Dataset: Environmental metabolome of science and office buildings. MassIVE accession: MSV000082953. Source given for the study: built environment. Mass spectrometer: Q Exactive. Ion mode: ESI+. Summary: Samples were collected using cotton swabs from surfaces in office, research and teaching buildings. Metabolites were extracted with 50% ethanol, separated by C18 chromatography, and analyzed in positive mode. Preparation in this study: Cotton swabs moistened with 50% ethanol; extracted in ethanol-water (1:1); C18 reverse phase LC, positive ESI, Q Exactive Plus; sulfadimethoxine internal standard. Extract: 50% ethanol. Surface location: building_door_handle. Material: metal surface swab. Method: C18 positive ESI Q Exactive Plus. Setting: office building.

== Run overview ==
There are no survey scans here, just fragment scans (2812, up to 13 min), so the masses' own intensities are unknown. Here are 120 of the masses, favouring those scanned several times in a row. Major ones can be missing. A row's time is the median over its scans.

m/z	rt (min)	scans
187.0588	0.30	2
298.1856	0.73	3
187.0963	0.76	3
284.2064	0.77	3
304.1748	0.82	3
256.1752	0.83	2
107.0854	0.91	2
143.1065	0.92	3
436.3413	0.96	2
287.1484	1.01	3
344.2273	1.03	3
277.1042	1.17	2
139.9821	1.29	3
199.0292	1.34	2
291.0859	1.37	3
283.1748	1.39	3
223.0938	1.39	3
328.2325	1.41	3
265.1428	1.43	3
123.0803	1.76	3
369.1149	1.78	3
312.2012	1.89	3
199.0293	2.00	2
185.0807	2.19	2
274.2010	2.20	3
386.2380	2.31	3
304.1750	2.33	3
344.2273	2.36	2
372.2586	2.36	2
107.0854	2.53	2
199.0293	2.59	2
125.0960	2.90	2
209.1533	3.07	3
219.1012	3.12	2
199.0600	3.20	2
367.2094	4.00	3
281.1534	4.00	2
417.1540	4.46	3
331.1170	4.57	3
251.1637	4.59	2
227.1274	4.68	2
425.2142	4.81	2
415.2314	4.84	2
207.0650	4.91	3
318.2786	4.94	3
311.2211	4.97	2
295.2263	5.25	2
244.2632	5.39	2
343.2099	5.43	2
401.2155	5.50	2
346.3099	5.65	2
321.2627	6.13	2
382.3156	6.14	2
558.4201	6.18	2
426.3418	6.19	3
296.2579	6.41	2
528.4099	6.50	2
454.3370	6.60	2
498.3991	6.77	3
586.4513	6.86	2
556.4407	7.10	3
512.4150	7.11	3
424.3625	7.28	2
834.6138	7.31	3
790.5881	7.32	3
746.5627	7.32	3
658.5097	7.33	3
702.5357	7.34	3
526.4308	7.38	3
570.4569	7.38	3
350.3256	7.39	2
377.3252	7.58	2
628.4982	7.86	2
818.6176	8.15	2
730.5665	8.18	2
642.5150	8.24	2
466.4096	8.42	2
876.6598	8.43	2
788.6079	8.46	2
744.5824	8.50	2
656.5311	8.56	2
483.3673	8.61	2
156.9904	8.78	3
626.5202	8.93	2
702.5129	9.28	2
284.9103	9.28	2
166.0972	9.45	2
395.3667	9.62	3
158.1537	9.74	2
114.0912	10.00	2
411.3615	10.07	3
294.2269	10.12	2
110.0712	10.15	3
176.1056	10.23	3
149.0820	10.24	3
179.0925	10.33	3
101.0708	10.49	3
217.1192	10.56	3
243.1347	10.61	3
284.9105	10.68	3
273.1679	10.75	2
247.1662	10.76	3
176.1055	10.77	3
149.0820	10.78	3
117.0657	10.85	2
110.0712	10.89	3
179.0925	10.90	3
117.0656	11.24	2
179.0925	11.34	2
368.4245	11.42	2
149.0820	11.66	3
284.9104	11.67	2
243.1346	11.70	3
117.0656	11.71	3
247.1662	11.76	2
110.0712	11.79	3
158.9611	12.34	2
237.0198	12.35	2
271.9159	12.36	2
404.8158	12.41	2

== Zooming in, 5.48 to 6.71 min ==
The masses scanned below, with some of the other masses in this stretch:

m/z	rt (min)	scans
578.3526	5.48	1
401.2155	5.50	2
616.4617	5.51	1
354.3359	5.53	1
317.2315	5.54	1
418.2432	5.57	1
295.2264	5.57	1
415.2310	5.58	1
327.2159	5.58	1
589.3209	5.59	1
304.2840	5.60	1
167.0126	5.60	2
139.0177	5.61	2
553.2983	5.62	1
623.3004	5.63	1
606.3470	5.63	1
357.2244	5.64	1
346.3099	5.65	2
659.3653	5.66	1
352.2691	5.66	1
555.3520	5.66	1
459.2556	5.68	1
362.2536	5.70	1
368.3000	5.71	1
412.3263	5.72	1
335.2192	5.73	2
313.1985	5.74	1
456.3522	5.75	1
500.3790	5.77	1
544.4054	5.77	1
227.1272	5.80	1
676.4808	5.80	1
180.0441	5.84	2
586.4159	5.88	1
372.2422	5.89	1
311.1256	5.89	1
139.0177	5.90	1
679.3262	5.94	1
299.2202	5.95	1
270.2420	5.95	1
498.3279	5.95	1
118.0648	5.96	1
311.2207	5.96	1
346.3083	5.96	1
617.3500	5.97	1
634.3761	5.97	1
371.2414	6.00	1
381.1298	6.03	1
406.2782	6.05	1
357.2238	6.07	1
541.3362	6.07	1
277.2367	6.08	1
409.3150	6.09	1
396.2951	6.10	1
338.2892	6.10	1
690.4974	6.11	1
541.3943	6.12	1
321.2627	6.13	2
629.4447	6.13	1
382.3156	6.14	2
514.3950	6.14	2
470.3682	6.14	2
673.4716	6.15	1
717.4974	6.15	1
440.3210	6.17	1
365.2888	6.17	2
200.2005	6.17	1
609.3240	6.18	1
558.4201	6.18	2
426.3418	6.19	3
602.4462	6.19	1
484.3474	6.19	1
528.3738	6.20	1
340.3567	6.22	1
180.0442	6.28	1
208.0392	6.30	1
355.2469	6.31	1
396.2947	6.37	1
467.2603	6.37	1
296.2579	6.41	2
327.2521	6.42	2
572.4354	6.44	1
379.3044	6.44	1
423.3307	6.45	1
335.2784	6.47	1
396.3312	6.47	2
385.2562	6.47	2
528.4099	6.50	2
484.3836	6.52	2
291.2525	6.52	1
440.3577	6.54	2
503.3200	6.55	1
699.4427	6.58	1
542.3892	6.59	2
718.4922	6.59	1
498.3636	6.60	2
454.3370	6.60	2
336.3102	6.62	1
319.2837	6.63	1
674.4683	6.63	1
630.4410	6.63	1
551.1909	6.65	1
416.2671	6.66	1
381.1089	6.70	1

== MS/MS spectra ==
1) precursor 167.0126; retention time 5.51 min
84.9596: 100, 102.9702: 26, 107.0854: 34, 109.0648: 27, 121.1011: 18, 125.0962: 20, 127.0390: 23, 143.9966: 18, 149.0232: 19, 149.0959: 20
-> Reads as calcium adduct ion (CaC5H7N2O2+). This scan alone may not settle the call.

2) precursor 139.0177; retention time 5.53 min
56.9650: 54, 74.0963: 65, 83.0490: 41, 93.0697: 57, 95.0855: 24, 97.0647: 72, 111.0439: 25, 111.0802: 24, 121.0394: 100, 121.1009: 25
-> No confident formula. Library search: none.

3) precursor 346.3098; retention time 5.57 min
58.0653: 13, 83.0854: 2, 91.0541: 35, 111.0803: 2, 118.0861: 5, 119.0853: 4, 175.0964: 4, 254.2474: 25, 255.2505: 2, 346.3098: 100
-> Likely CC(=O)CCCCCCCCCCCC[N+](C)(C)Cc1ccccc1 or a close isomer (C23H40NO, [M]+). Class: Benzene and substituted derivatives.
Peak assignments: 346.3098 = C23H40NO+ precursor; 254.2474 = C16H32NO+ (loss of C7H8); 119.0853 = C9H11+; 111.0803 = C7H11O+; 91.0541 = C7H7+; 83.0854 = C6H11+; 58.0653 = C3H8N+

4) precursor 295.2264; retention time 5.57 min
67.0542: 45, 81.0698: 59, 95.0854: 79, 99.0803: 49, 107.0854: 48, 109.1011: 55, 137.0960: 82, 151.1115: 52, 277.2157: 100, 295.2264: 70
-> Ion C18H31O3+, likely [M+H]+ of C18H30O3; structure open. Class: Fatty Acyls.
Peak assignments: 295.2264 = C18H31O3+ precursor; 277.2157 = C18H29O2+ (loss of H2O); 151.1115 = C10H15O+; 137.0960 = C9H13O+; 109.1011 = C8H13+; 107.0854 = C8H11+; 99.0803 = C6H11O+; 95.0854 = C7H11+; 81.0698 = C6H9+; 67.0542 = C5H7+

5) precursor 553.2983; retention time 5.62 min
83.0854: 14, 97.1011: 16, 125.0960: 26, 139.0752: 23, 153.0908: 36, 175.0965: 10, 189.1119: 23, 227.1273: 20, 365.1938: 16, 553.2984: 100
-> Ion formula probably C29H45O10+. Another ion of the same compound would help confirm this.
Peak assignments: 553.2984 = C29H45O10+ precursor; 227.1273 = C12H19O4+; 189.1119 = C9H17O4+; 175.0965 = C8H15O4+; 153.0908 = C9H13O2+; 139.0752 = C8H11O2+; 125.0960 = C8H13O+; 97.1011 = C7H13+; 83.0854 = C6H11+

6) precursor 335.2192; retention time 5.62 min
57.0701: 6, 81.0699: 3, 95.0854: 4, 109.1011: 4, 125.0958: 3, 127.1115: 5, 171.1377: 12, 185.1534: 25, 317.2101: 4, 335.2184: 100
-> Ion formula probably C18H32NaO4+. This scan alone may not settle the call.
Peak assignments: 335.2184 = C18H32NaO4+ precursor; 185.1534 = C11H21O2+; 171.1377 = C10H19O2+; 127.1115 = C8H15O+; 125.0958 = C8H13O+; 109.1011 = C8H13+; 95.0854 = C7H11+; 81.0699 = C6H9+; 57.0701 = C4H9+

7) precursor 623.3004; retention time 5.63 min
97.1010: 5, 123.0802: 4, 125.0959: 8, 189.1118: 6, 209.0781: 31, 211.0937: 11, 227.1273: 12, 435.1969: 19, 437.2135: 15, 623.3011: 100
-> Ion formula probably C30H48NaO12+.
Peak assignments: 623.3011 = C30H48NaO12+ precursor; 437.2135 = C21H34NaO8+; 227.1273 = C12H19O4+; 211.0937 = C9H16NaO4+; 209.0781 = C9H14NaO4+; 189.1118 = C9H17O4+; 125.0959 = C8H13O+; 123.0802 = C8H11O+; 97.1010 = C7H13+

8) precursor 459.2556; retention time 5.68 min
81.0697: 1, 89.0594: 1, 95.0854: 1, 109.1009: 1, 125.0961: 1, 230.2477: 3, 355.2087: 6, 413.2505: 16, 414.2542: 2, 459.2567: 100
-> Precursor loses CH2O2 to 413.2505. By mass alone: 125.0961 C8H13O+, 109.1009 C8H13+, 95.0854 C7H11+, 89.0594 C4H9O2+, 81.0697 C6H9+. Formula candidates: C21H40NaO9+ 0.23. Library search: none.

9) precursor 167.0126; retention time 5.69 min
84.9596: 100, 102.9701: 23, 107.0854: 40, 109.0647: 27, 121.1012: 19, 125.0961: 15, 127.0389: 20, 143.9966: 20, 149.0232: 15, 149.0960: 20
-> Reads as calcium adduct ion (CaC5H7N2O2+). This scan alone may not settle the call.

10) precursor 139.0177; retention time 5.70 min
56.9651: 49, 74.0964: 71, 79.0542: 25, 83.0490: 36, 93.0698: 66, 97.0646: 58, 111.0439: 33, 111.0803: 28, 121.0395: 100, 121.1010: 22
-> No confident formula. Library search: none.

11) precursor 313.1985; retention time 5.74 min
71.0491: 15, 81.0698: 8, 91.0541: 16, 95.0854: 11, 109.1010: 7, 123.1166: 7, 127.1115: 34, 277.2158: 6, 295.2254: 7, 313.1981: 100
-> By mass alone: 127.1115 C8H15O+, 123.1166 C9H15+, 109.1010 C8H13+, 95.0854 C7H11+, 91.0541 C7H7+, 81.0698 C6H9+, 71.0491 C4H7O+. No confident formula. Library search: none.

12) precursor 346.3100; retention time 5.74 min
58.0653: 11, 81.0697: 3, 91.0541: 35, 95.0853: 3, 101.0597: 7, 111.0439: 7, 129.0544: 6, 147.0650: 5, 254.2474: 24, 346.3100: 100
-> Tentatively CC(=O)CCCCCCCCCCCC[N+](C)(C)Cc1ccccc1 or a related isomer (C23H40NO, [M]+). Class: Benzene and substituted derivatives.
Peak assignments: 346.3100 = C23H40NO+ precursor; 254.2474 = C16H32NO+ (loss of C7H8); 95.0853 = C7H11+; 91.0541 = C7H7+; 81.0697 = C6H9+; 58.0653 = C3H8N+

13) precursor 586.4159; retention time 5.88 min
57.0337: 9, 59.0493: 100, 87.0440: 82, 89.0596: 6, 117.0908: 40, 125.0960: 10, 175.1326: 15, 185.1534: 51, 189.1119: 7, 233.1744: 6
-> Ion C28H60NO11+, likely [M+NH4]+ of C28H56O11; structure open.
Peak assignments: 233.1744 = C12H25O4+; 189.1119 = C9H17O4+; 185.1534 = C11H21O2+; 175.1326 = C9H19O3+; 125.0960 = C8H13O+; 117.0908 = C6H13O2+; 89.0596 = C4H9O2+; 87.0440 = C4H7O2+; 59.0493 = C3H7O+; 57.0337 = C3H5O+

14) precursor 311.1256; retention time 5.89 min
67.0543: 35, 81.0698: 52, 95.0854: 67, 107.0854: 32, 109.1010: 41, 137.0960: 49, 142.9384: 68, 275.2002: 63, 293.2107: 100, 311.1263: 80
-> By mass alone: 137.0960 C9H13O+, 109.1010 C8H13+, 107.0854 C8H11+, 95.0854 C7H11+, 81.0698 C6H9+, 67.0543 C5H7+. No confident formula. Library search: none.

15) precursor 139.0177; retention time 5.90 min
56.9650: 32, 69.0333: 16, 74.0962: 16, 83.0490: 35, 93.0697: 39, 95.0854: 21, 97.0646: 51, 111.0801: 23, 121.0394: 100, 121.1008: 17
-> No confident formula. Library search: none.

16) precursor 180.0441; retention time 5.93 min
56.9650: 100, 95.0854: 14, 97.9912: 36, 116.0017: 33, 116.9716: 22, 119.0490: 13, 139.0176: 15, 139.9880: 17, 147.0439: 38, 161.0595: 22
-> No confident formula. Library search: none.

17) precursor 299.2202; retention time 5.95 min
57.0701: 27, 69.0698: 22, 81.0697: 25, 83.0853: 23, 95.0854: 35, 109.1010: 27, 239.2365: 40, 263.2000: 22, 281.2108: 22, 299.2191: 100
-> Precursor loses H2O to 281.2108, 2 H2O to 263.2000. By mass alone: 109.1010 C8H13+, 95.0854 C7H11+, 83.0853 C6H11+, 81.0697 C6H9+, 69.0698 C5H9+, 57.0701 C4H9+. No confident formula. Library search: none.

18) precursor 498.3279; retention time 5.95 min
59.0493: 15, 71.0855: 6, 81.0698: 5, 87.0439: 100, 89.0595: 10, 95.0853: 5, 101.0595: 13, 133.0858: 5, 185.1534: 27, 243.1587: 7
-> Ion C23H48NO10+, likely [M+NH4]+ of C23H44O10; structure open. This scan alone may not settle the call.
Structure candidates for C23H44O10 [M+NH4]+, most likely first: CC(COC(C)COC(C)COC(C)COC(C)COC(C)COC(C)COC=O)OC=O (in silico) 0.12; none of these 0.88
Peak assignments: 243.1587 = C13H23O4+; 185.1534 = C11H21O2+; 133.0858 = C6H13O3+; 101.0595 = C5H9O2+; 95.0853 = C7H11+; 89.0595 = C4H9O2+; 87.0439 = C4H7O2+; 81.0698 = C6H9+; 71.0855 = C5H11+; 59.0493 = C3H7O+

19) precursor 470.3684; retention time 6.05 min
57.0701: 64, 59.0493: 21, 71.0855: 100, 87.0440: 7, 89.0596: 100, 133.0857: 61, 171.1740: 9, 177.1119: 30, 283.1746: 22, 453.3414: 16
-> Tentatively CCCCCCCCCOCCOCCOCCOCCOCCOCCOCCO or a related isomer (C23H48O8, [M+NH4]+). Class: Organooxygen compounds.
Structure candidates for C23H48O8 [M+NH4]+, most likely first: CCCCCCCCCOCCOCCOCCOCCOCCOCCOCCO 0.19; CCCCCCCCOCC(C)OCCOCCOCCOCCOCCOCCO (in silico) 0.03; none of these 0.78
Peak assignments: 453.3414 = C23H49O8+ (loss of NH3); 283.1746 = C12H27O7+; 177.1119 = C8H17O4+; 171.1740 = C11H23O+; 133.0857 = C6H13O3+; 89.0596 = C4H9O2+; 87.0440 = C4H7O2+; 71.0855 = C5H11+; 59.0493 = C3H7O+; 57.0701 = C4H9+

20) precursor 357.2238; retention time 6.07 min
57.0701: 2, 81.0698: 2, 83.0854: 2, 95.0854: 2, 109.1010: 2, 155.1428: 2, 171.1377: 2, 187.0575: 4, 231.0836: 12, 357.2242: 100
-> By mass alone: 171.1377 C10H19O2+, 155.1428 C10H19O+, 109.1010 C8H13+, 95.0854 C7H11+, 83.0854 C6H11+, 81.0698 C6H9+, 57.0701 C4H9+. No confident formula. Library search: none.

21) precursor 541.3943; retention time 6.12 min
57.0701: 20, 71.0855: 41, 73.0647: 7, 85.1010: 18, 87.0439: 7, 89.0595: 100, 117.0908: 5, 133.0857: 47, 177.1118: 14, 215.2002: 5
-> Tentatively CCCCCCCCCOCCOCCOCCOCCOCCOCCOCCOCCOCCO or a related isomer (C27H56O10, [M+H]+). Class: Organooxygen compounds.
Structure candidates for C27H56O10 [M+H]+, most likely first: CCCCCCCCCOCCOCCOCCOCCOCCOCCOCCOCCOCCO 0.41; none of these 0.59
Peak assignments: 215.2002 = C13H27O2+; 177.1118 = C8H17O4+; 133.0857 = C6H13O3+; 117.0908 = C6H13O2+; 89.0595 = C4H9O2+; 87.0439 = C4H7O2+; 85.1010 = C6H13+; 73.0647 = C4H9O+; 71.0855 = C5H11+; 57.0701 = C4H9+

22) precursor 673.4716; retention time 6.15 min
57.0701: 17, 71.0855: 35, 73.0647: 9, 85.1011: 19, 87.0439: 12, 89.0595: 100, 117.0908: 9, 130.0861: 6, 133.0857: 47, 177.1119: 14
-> Tentatively CCCCCCCCCOCCOCCOCCOCCOCCOCCOCCOCCOCCOCCOCCOCCO or a related isomer (C33H68O13, [M+H]+).
Structure candidates for C33H68O13 [M+H]+, most likely first: CCCCCCCCCOCCOCCOCCOCCOCCOCCOCCOCCOCCOCCOCCOCCO 0.41; none of these 0.59
Peak assignments: 177.1119 = C8H17O4+; 133.0857 = C6H13O3+; 117.0908 = C6H13O2+; 89.0595 = C4H9O2+; 87.0439 = C4H7O2+; 85.1011 = C6H13+; 73.0647 = C4H9O+; 71.0855 = C5H11+; 57.0701 = C4H9+

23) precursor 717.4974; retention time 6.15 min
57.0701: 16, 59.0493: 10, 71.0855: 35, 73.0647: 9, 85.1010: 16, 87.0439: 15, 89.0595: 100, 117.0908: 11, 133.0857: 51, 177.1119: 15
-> [M+H]+ of C35H72O14; best candidate, uncertain: CCCCCCCCCOCCOCCOCCOCCOCCOCCOCCOCCOCCOCCOCCOCCOCCO.
Structure candidates for C35H72O14 [M+H]+, most likely first: CCCCCCCCCOCCOCCOCCOCCOCCOCCOCCOCCOCCOCCOCCOCCOCCO 0.51; none of these 0.49
Peak assignments: 177.1119 = C8H17O4+; 133.0857 = C6H13O3+; 117.0908 = C6H13O2+; 89.0595 = C4H9O2+; 87.0439 = C4H7O2+; 85.1010 = C6H13+; 73.0647 = C4H9O+; 71.0855 = C5H11+; 59.0493 = C3H7O+; 57.0701 = C4H9+

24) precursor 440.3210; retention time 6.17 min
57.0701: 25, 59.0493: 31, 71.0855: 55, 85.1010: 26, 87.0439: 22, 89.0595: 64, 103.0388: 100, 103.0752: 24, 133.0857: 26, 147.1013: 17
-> Likely CCCCCCCCCOCCOCCOCCOCCOCCOCC(=O)O (C21H42O8, [M+NH4]+). Class: Carboxylic acids and derivatives.
Structure candidates for C21H42O8 [M+NH4]+, most likely first: CCCCCCCCCOCCOCCOCCOCCOCCOCC(=O)O 0.75; none of these 0.25
Peak assignments: 147.1013 = C7H15O3+; 133.0857 = C6H13O3+; 103.0752 = C5H11O2+; 103.0388 = C4H7O3+ from *CCOCC(=O)O; 89.0595 = C4H9O2+; 87.0439 = C4H7O2+; 85.1010 = C6H13+ from *CCCCCC; 71.0855 = C5H11+ from *CCCCC; 59.0493 = C3H7O+; 57.0701 = C4H9+ from *CCCC

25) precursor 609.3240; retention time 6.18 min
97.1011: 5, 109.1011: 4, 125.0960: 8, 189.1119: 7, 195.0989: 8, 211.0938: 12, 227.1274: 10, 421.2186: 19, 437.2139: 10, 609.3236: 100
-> Ion formula probably C30H50NaO11+.
Peak assignments: 609.3236 = C30H50NaO11+ precursor; 437.2139 = C21H34NaO8+; 421.2186 = C21H34NaO7+; 227.1274 = C12H19O4+; 211.0938 = C9H16NaO4+; 195.0989 = C9H16NaO3+; 189.1119 = C9H17O4+; 125.0960 = C8H13O+; 109.1011 = C8H13+; 97.1011 = C7H13+

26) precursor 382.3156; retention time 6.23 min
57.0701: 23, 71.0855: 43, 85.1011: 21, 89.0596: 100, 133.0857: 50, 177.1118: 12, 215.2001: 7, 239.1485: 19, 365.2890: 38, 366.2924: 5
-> Tentatively 3,6,9,12,15-Pentaoxatetracosan-1-ol, CCCCCCCCCOCCOCCOCCOCCOCCO or a related isomer (C19H40O6, [M+NH4]+). Class: Organooxygen compounds.
Structure candidates for C19H40O6 [M+NH4]+, most likely first: 3,6,9,12,15-Pentaoxatetracosan-1-ol, CCCCCCCCCOCCOCCOCCOCCOCCO 0.31; CC(C)CCCCCCOCCOCCOCCOCCOCCO 0.06; CCC(C)CCCCCOCCOCCOCCOCCOCCO 0.05; none of these 0.58
Peak assignments: 365.2890 = C19H41O6+ (loss of NH3); 239.1485 = C10H23O6+; 177.1118 = C8H17O4+; 133.0857 = C6H13O3+; 89.0596 = C4H9O2+; 85.1011 = C6H13+; 71.0855 = C5H11+; 57.0701 = C4H9+

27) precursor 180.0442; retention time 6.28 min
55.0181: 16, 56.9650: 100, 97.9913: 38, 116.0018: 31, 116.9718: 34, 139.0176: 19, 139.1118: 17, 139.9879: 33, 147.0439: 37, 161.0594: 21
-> By mass alone: 55.0181 C3H3O+. No confident formula. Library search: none.

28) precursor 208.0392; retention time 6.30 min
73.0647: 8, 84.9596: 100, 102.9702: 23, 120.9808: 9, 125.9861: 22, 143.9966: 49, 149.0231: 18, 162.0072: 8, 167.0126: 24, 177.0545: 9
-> Reads as calcium adduct ion (CaC7H10N3O2+).

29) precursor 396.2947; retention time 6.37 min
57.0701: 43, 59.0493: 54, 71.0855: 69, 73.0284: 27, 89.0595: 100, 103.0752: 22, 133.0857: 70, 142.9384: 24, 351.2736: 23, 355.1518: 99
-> Ion C19H42NO7+, likely [M+NH4]+ of C19H38O7; structure open. This scan alone may not settle the call.
Structure candidates for C19H38O7 [M+NH4]+, most likely first: 2-[2-[2-[2-(2-nonoxyethoxy)ethoxy]ethoxy]ethoxy]acetic acid, CCCCCCCCCOCCOCCOCCOCCOCC(=O)O (in silico) 0.17; none of these 0.83
Peak assignments: 351.2736 = C18H39O6+ (loss of CH3NO); 133.0857 = C6H13O3+; 103.0752 = C5H11O2+; 89.0595 = C4H9O2+; 73.0284 = C3H5O2+; 71.0855 = C5H11+; 59.0493 = C3H7O+; 57.0701 = C4H9+

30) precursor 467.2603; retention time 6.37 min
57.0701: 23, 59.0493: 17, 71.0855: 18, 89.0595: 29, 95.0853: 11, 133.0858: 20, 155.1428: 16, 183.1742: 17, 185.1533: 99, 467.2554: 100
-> By mass alone: 155.1428 C10H19O+, 133.0858 C6H13O3+, 95.0853 C7H11+, 89.0595 C4H9O2+, 71.0855 C5H11+, 59.0493 C3H7O+, 57.0701 C4H9+. Formula candidates: C21H43N2O5S2+ 0.11. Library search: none.

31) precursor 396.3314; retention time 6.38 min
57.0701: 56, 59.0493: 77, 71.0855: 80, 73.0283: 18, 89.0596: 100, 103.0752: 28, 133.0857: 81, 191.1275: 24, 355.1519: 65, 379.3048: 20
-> Ion C20H46NO6+, likely [M+NH4]+ of C20H42O6; structure open. Class: Organooxygen compounds.
Structure candidates for C20H42O6 [M+NH4]+, most likely first: CCCCCCCCOCC(C)OCC(C)OCCOCCOCCO (in silico) 0.07; CCCCC(CC)COCC(C)OCC(C)OCCOCCOCCO (in silico) 0.04; none of these 0.89
Peak assignments: 379.3048 = C20H43O6+ (loss of NH3); 191.1275 = C9H19O4+; 133.0857 = C6H13O3+; 103.0752 = C5H11O2+; 89.0596 = C4H9O2+; 73.0283 = C3H5O2+; 71.0855 = C5H11+; 59.0493 = C3H7O+; 57.0701 = C4H9+

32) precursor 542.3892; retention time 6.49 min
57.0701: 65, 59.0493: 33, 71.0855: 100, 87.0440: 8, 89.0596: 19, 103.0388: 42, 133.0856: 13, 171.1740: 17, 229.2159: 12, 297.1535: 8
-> Ion C26H56NO10+, likely [M+NH4]+ of C26H52O10; structure open. Class: Carboxylic acids and derivatives. This scan alone may not settle the call.
Structure candidates for C26H52O10 [M+NH4]+, most likely first: CCCCCCCCCCOCCOCCOCCOCCOCCOCCOCCOCC(=O)O 0.46; none of these 0.54
Peak assignments: 297.1535 = C12H25O8+; 229.2159 = C14H29O2+; 171.1740 = C11H23O+; 133.0856 = C6H13O3+; 103.0388 = C4H7O3+; 89.0596 = C4H9O2+; 87.0440 = C4H7O2+; 71.0855 = C5H11+; 59.0493 = C3H7O+; 57.0701 = C4H9+

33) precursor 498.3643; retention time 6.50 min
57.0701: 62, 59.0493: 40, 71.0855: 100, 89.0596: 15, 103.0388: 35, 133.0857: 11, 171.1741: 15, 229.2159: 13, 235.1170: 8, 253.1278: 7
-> Ion formula probably C24H52NO9+. This scan alone may not settle the call.
Structure candidates for C24H48O9 [M+NH4]+, most likely first: CCCCCCCCCCOCCOCCOCCOCCOCCOCCOCC(=O)O 0.26; none of these 0.74
Peak assignments: 253.1278 = C10H21O7+; 235.1170 = C10H19O6+; 229.2159 = C14H29O2+; 171.1741 = C11H23O+; 133.0857 = C6H13O3+; 103.0388 = C4H7O3+; 89.0596 = C4H9O2+; 71.0855 = C5H11+; 59.0493 = C3H7O+; 57.0701 = C4H9+

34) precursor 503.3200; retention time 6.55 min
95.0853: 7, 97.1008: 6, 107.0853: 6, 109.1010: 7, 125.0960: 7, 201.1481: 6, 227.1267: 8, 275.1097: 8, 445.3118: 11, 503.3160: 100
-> By mass alone: 125.0960 C8H13O+, 109.1010 C8H13+, 107.0853 C8H11+, 97.1008 C7H13+, 95.0853 C7H11+. No confident formula. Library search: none.

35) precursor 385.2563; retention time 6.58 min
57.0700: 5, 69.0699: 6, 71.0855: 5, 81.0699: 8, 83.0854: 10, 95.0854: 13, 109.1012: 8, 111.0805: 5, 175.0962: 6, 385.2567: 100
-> By mass alone: 111.0805 C7H11O+, 109.1012 C8H13+, 95.0854 C7H11+, 83.0854 C6H11+, 81.0699 C6H9+, 71.0855 C5H11+, 69.0699 C5H9+, 57.0700 C4H9+. No confident formula. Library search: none.

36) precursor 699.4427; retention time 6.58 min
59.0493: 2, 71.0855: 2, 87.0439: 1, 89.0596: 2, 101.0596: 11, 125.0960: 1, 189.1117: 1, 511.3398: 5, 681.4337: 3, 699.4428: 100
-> Formula candidates: C34H68O12P+ 0.64; C39H64NaO9+ 0.22. The first would be C34H67O12P as [M+H]+. If C34H68O12P+: fragments: 681.4337 C34H66O11P+, 511.3398 C25H52O8P+, 189.1117 C9H17O4+, 125.0960 C8H13O+, 101.0596 C5H9O2+, 89.0596 C4H9O2+, 87.0439 C4H7O2+, 71.0855 C5H11+, 59.0493 C3H7O+. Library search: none.

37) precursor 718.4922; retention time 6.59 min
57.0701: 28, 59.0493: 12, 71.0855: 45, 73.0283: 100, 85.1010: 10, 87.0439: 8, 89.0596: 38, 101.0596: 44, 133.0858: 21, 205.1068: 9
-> By mass alone: 133.0858 C6H13O3+, 101.0596 C5H9O2+, 89.0596 C4H9O2+, 87.0439 C4H7O2+, 85.1010 C6H13+, 73.0283 C3H5O2+, 71.0855 C5H11+, 59.0493 C3H7O+, 57.0701 C4H9+. No confident formula. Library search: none.

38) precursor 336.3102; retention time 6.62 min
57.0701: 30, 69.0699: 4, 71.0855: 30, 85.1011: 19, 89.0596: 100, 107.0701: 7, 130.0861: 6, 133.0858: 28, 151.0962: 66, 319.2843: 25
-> Likely Triethylene Glycol Monododecyl Ether, CCCCCCCCCCCCOCCOCCOCCO or a close isomer (C18H38O4, [M+NH4]+). Class: Organooxygen compounds.
Peak assignments: 319.2843 = C18H39O4+ (loss of NH3); 151.0962 = C6H15O4+; 107.0701 = C4H11O3+; 85.1011 = C6H13+; 71.0855 = C5H11+; 69.0699 = C5H9+; 57.0701 = C4H9+

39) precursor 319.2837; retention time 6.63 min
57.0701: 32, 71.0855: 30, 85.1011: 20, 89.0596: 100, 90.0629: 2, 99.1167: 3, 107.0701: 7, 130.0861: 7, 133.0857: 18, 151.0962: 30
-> Elutes with scan 38, and the two masses fit one molecule, C18H38O4, as [M+NH4]+ there and [M+H]+ here. C18H38O4, seen as [M+H]+. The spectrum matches Triethylene Glycol Monododecyl Ether, C(COCCO)OCCOCCCCCCCCCCCC (MSI level 2). Branching and double-bond position are not determined by this spectrum.
Peak assignments: 151.0962 = C6H15O4+; 107.0701 = C4H11O3+; 99.1167 = C7H15+; 85.1011 = C6H13+; 71.0855 = C5H11+; 57.0701 = C4H9+

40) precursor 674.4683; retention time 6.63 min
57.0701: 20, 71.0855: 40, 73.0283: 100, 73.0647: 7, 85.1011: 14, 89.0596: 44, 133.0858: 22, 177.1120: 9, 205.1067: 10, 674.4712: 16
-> Ion C32H68NO13+, likely [M+NH4]+ of C32H64O13; structure open. This scan alone may not settle the call.
Structure candidates for C32H64O13 [M+NH4]+, most likely first: CCCCCCCCCCOCCOCCOCCOCCOCCOCCOCCOCCOCCOCCOCC(=O)O 0.51; none of these 0.49
Peak assignments: 674.4712 = C32H68NO13+ precursor; 205.1067 = C9H17O5+; 177.1120 = C8H17O4+; 133.0858 = C6H13O3+; 89.0596 = C4H9O2+; 85.1011 = C6H13+; 73.0647 = C4H9O+; 73.0283 = C3H5O2+; 71.0855 = C5H11+; 57.0701 = C4H9+

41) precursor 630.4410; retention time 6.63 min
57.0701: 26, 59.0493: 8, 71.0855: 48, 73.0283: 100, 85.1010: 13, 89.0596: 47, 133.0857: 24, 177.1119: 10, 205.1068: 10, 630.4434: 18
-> Tentatively CCCCCCCCCCOCCOCCOCCOCCOCCOCCOCCOCCOCCOCC(=O)O or a related isomer (C30H60O12, [M+NH4]+). This scan alone may not settle the call.
Peak assignments: 630.4434 = C30H64NO12+ precursor; 205.1068 = C9H17O5+; 177.1119 = C8H17O4+; 133.0857 = C6H13O3+; 89.0596 = C4H9O2+; 85.1010 = C6H13+; 73.0283 = C3H5O2+; 71.0855 = C5H11+; 59.0493 = C3H7O+; 57.0701 = C4H9+

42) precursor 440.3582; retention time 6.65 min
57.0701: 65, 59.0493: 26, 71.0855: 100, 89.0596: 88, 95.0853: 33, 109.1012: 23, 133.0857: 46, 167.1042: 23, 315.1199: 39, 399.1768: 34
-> Tentatively CCCCCCCCCCOCCOCCOCCOCCOCCOCCO or a related isomer (C22H46O7, [M+NH4]+). Class: Organooxygen compounds.
Structure candidates for C22H46O7 [M+NH4]+, most likely first: CCCCCCCCCCOCCOCCOCCOCCOCCOCCO 0.13; CCCCCCCCOCC(C)OCC(C)OCCOCCOCCOCCO (in silico) 0.07; none of these 0.80
Peak assignments: 133.0857 = C6H13O3+; 109.1012 = C8H13+; 95.0853 = C7H11+; 89.0596 = C4H9O2+; 71.0855 = C5H11+; 59.0493 = C3H7O+; 57.0701 = C4H9+

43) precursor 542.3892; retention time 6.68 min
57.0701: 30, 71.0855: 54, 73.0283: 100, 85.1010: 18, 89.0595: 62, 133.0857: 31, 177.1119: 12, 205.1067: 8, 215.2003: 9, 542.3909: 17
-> Tentatively CCCCCCCCCCOCCOCCOCCOCCOCCOCCOCCOCC(=O)O or a related isomer (C26H52O10, [M+NH4]+). This scan alone may not settle the call.
Peak assignments: 542.3909 = C26H56NO10+ precursor; 215.2003 = C13H27O2+; 205.1067 = C9H17O5+; 177.1119 = C8H17O4+; 133.0857 = C6H13O3+; 89.0595 = C4H9O2+; 85.1010 = C6H13+; 73.0283 = C3H5O2+; 71.0855 = C5H11+; 57.0701 = C4H9+

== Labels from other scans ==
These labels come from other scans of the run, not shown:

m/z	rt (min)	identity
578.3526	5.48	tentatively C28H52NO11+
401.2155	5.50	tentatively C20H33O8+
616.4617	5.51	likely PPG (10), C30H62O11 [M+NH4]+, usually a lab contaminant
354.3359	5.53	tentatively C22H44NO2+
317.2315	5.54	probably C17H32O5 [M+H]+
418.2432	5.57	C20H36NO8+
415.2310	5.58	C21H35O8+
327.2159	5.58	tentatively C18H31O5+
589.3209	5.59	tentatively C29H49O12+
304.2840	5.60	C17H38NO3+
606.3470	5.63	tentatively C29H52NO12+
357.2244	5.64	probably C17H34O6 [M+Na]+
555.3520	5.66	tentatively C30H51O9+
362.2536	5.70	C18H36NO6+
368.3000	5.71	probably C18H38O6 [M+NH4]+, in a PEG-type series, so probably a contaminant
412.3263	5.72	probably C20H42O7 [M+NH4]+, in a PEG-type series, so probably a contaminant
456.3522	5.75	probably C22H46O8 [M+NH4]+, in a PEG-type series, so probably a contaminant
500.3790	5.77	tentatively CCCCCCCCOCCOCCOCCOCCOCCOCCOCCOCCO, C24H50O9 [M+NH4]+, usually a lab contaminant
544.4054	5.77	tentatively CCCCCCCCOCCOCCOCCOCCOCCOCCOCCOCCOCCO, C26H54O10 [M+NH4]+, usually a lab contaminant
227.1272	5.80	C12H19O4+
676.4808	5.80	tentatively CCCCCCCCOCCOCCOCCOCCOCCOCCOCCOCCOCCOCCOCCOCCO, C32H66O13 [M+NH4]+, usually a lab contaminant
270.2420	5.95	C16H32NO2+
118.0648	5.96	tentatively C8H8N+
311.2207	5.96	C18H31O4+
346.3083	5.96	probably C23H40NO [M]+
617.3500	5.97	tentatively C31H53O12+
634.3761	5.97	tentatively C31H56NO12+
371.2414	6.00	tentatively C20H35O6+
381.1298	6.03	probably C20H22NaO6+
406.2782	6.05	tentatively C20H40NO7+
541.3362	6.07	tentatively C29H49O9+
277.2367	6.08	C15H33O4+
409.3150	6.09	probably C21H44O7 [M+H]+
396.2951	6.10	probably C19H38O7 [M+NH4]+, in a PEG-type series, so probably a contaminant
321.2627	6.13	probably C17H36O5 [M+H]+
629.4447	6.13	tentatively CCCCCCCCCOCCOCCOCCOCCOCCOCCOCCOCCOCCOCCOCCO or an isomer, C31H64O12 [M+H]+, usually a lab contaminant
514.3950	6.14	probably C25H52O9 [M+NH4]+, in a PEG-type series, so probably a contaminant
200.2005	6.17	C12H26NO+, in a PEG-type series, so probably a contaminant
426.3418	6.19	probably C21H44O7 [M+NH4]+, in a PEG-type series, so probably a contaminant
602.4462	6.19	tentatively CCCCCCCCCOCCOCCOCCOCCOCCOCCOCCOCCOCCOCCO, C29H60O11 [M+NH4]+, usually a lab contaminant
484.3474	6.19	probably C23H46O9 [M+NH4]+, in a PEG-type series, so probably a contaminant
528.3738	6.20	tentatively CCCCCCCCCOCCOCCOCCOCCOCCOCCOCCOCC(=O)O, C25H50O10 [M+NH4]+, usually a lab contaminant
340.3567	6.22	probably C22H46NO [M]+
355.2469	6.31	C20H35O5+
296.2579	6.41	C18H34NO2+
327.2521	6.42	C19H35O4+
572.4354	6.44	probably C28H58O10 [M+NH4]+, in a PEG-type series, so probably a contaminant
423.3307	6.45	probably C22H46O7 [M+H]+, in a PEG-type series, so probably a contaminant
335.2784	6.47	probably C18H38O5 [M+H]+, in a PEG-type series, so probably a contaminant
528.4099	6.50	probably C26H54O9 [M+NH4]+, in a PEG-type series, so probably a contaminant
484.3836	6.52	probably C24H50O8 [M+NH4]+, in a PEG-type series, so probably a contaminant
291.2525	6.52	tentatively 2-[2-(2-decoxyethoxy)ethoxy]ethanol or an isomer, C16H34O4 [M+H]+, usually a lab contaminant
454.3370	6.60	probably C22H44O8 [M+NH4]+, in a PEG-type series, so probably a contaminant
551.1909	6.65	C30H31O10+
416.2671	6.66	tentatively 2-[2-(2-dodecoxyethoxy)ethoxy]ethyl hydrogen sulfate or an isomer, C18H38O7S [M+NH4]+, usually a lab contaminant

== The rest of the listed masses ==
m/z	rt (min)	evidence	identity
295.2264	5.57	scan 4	probably C18H30O3 [M+H]+
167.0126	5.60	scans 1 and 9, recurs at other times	probably a calcium adduct ion (perhaps background, or a peak's tail)
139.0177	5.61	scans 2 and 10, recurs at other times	unlabelled (perhaps background, or a peak's tail)
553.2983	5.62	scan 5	tentatively C29H45O10+
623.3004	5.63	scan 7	tentatively C30H48NaO12+
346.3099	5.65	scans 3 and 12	likely CC(=O)CCCCCCCCCCCC[N+](C)(C)Cc1ccccc1 or an isomer, C23H40NO [M]+, usually a lab contaminant
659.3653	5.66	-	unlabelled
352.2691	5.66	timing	probably [M+NH4]+ of the molecule that gives 357.2244 (C17H34O6)
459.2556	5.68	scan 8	unlabelled
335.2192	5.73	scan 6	tentatively C18H32NaO4+
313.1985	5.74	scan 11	unlabelled
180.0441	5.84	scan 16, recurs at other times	unlabelled (perhaps background, or a peak's tail)
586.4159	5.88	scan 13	probably C28H56O11 [M+NH4]+
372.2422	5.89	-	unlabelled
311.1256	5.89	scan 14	unlabelled
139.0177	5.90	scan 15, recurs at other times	unlabelled (perhaps background, or a peak's tail)
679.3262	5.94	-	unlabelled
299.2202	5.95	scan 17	unlabelled
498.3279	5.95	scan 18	probably C23H44O10 [M+NH4]+
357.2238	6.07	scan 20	unlabelled
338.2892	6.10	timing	probably [M+NH4]+ of the molecule that gives 321.2627 (C17H36O5)
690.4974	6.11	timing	probably [M+NH4]+ of the molecule that gives 673.4716 (C33H68O13), usually a lab contaminant
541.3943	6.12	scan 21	tentatively CCCCCCCCCOCCOCCOCCOCCOCCOCCOCCOCCOCCO or an isomer, C27H56O10 [M+H]+, usually a lab contaminant
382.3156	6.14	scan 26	tentatively 3,6,9,12,15-Pentaoxatetracosan-1-ol or an isomer, C19H40O6 [M+NH4]+, usually a lab contaminant
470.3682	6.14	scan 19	tentatively CCCCCCCCCOCCOCCOCCOCCOCCOCCOCCO or an isomer, C23H48O8 [M+NH4]+, usually a lab contaminant
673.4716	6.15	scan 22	tentatively CCCCCCCCCOCCOCCOCCOCCOCCOCCOCCOCCOCCOCCOCCOCCO or an isomer, C33H68O13 [M+H]+, usually a lab contaminant
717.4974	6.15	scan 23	tentatively CCCCCCCCCOCCOCCOCCOCCOCCOCCOCCOCCOCCOCCOCCOCCOCCO, C35H72O14 [M+H]+, usually a lab contaminant
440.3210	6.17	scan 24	likely CCCCCCCCCOCCOCCOCCOCCOCCOCC(=O)O, C21H42O8 [M+NH4]+, usually a lab contaminant
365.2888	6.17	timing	probably [M+H]+ of the molecule that gives 382.3156 (tentatively 3,6,9,12,15-Pentaoxatetracosan-1-ol or an isomer), usually a lab contaminant
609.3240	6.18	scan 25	tentatively C30H50NaO11+
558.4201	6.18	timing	probably [M+NH4]+ of the molecule that gives 541.3943 (tentatively CCCCCCCCCOCCOCCOCCOCCOCCOCCOCCOCCOCCO or an isomer), usually a lab contaminant
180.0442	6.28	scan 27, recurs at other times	unlabelled (perhaps background, or a peak's tail)
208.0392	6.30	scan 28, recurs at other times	probably a calcium adduct ion (perhaps background, or a peak's tail)
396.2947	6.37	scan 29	probably C19H38O7 [M+NH4]+, in a PEG-type series, so probably a contaminant
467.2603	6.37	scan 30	unlabelled
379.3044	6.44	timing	probably [M+H]+ of the molecule that gives 396.3312 (C20H42O6), in a PEG-type series, so probably a contaminant
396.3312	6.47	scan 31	probably C20H42O6 [M+NH4]+, in a PEG-type series, so probably a contaminant
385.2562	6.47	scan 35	unlabelled
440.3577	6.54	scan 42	tentatively CCCCCCCCCCOCCOCCOCCOCCOCCOCCO or an isomer, C22H46O7 [M+NH4]+, usually a lab contaminant
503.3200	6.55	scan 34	unlabelled
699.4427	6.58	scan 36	unlabelled
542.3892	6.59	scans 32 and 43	tentatively CCCCCCCCCCOCCOCCOCCOCCOCCOCCOCCOCC(=O)O or an isomer, C26H52O10 [M+NH4]+, usually a lab contaminant
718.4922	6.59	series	probably a PEG-type polymer or detergent, one of a series with steps of C2H4O
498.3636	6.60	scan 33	tentatively C24H52NO9+, in a PEG-type series, so probably a contaminant
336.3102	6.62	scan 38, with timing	probably [M+NH4]+ of the molecule that gives 319.2837 (putatively Triethylene Glycol Monododecyl Ether or an isomer), usually a lab contaminant
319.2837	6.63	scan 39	putatively Triethylene Glycol Monododecyl Ether or an isomer, C18H38O4 [M+H]+, usually a lab contaminant
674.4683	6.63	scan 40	probably C32H64O13 [M+NH4]+, in a PEG-type series, so probably a contaminant
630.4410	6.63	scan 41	tentatively CCCCCCCCCCOCCOCCOCCOCCOCCOCCOCCOCCOCCOCC(=O)O or an isomer, C30H60O12 [M+NH4]+, usually a lab contaminant
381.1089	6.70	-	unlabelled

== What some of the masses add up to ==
- At 5.64 min, 2 masses probably come from one molecule, C17H34O6: 357.2244 [M+Na]+ and 352.2691 [M+NH4]+.
- At 6.12 min, 2 masses probably come from one molecule, tentatively CCCCCCCCCOCCOCCOCCOCCOCCOCCOCCOCCOCCO or an isomer (C27H56O10), usually a lab contaminant: 541.3943 [M+H]+ and 558.4201 [M+NH4]+.
- At 6.13 min, 2 masses probably come from one molecule, C17H36O5: 321.2627 [M+H]+ and 338.2892 [M+NH4]+.
- At 6.14 min, 2 masses probably come from one molecule, tentatively 3,6,9,12,15-Pentaoxatetracosan-1-ol or an isomer (C19H40O6), usually a lab contaminant: 382.3156 [M+NH4]+ and 365.2888 [M+H]+.
- At 6.15 min, 2 masses probably come from one molecule, tentatively CCCCCCCCCOCCOCCOCCOCCOCCOCCOCCOCCOCCOCCOCCOCCO or an isomer (C33H68O13), usually a lab contaminant: 673.4716 [M+H]+ and 690.4974 [M+NH4]+.
- At 6.47 min, 2 masses probably come from one molecule, C20H42O6, in a PEG-type series, so probably a contaminant: 396.3312 [M+NH4]+ and 379.3044 [M+H]+.
- At 6.63 min, 2 masses probably come from one molecule, putatively Triethylene Glycol Monododecyl Ether or an isomer (C18H38O4), usually a lab contaminant: 319.2837 [M+H]+ and 336.3102 [M+NH4]+.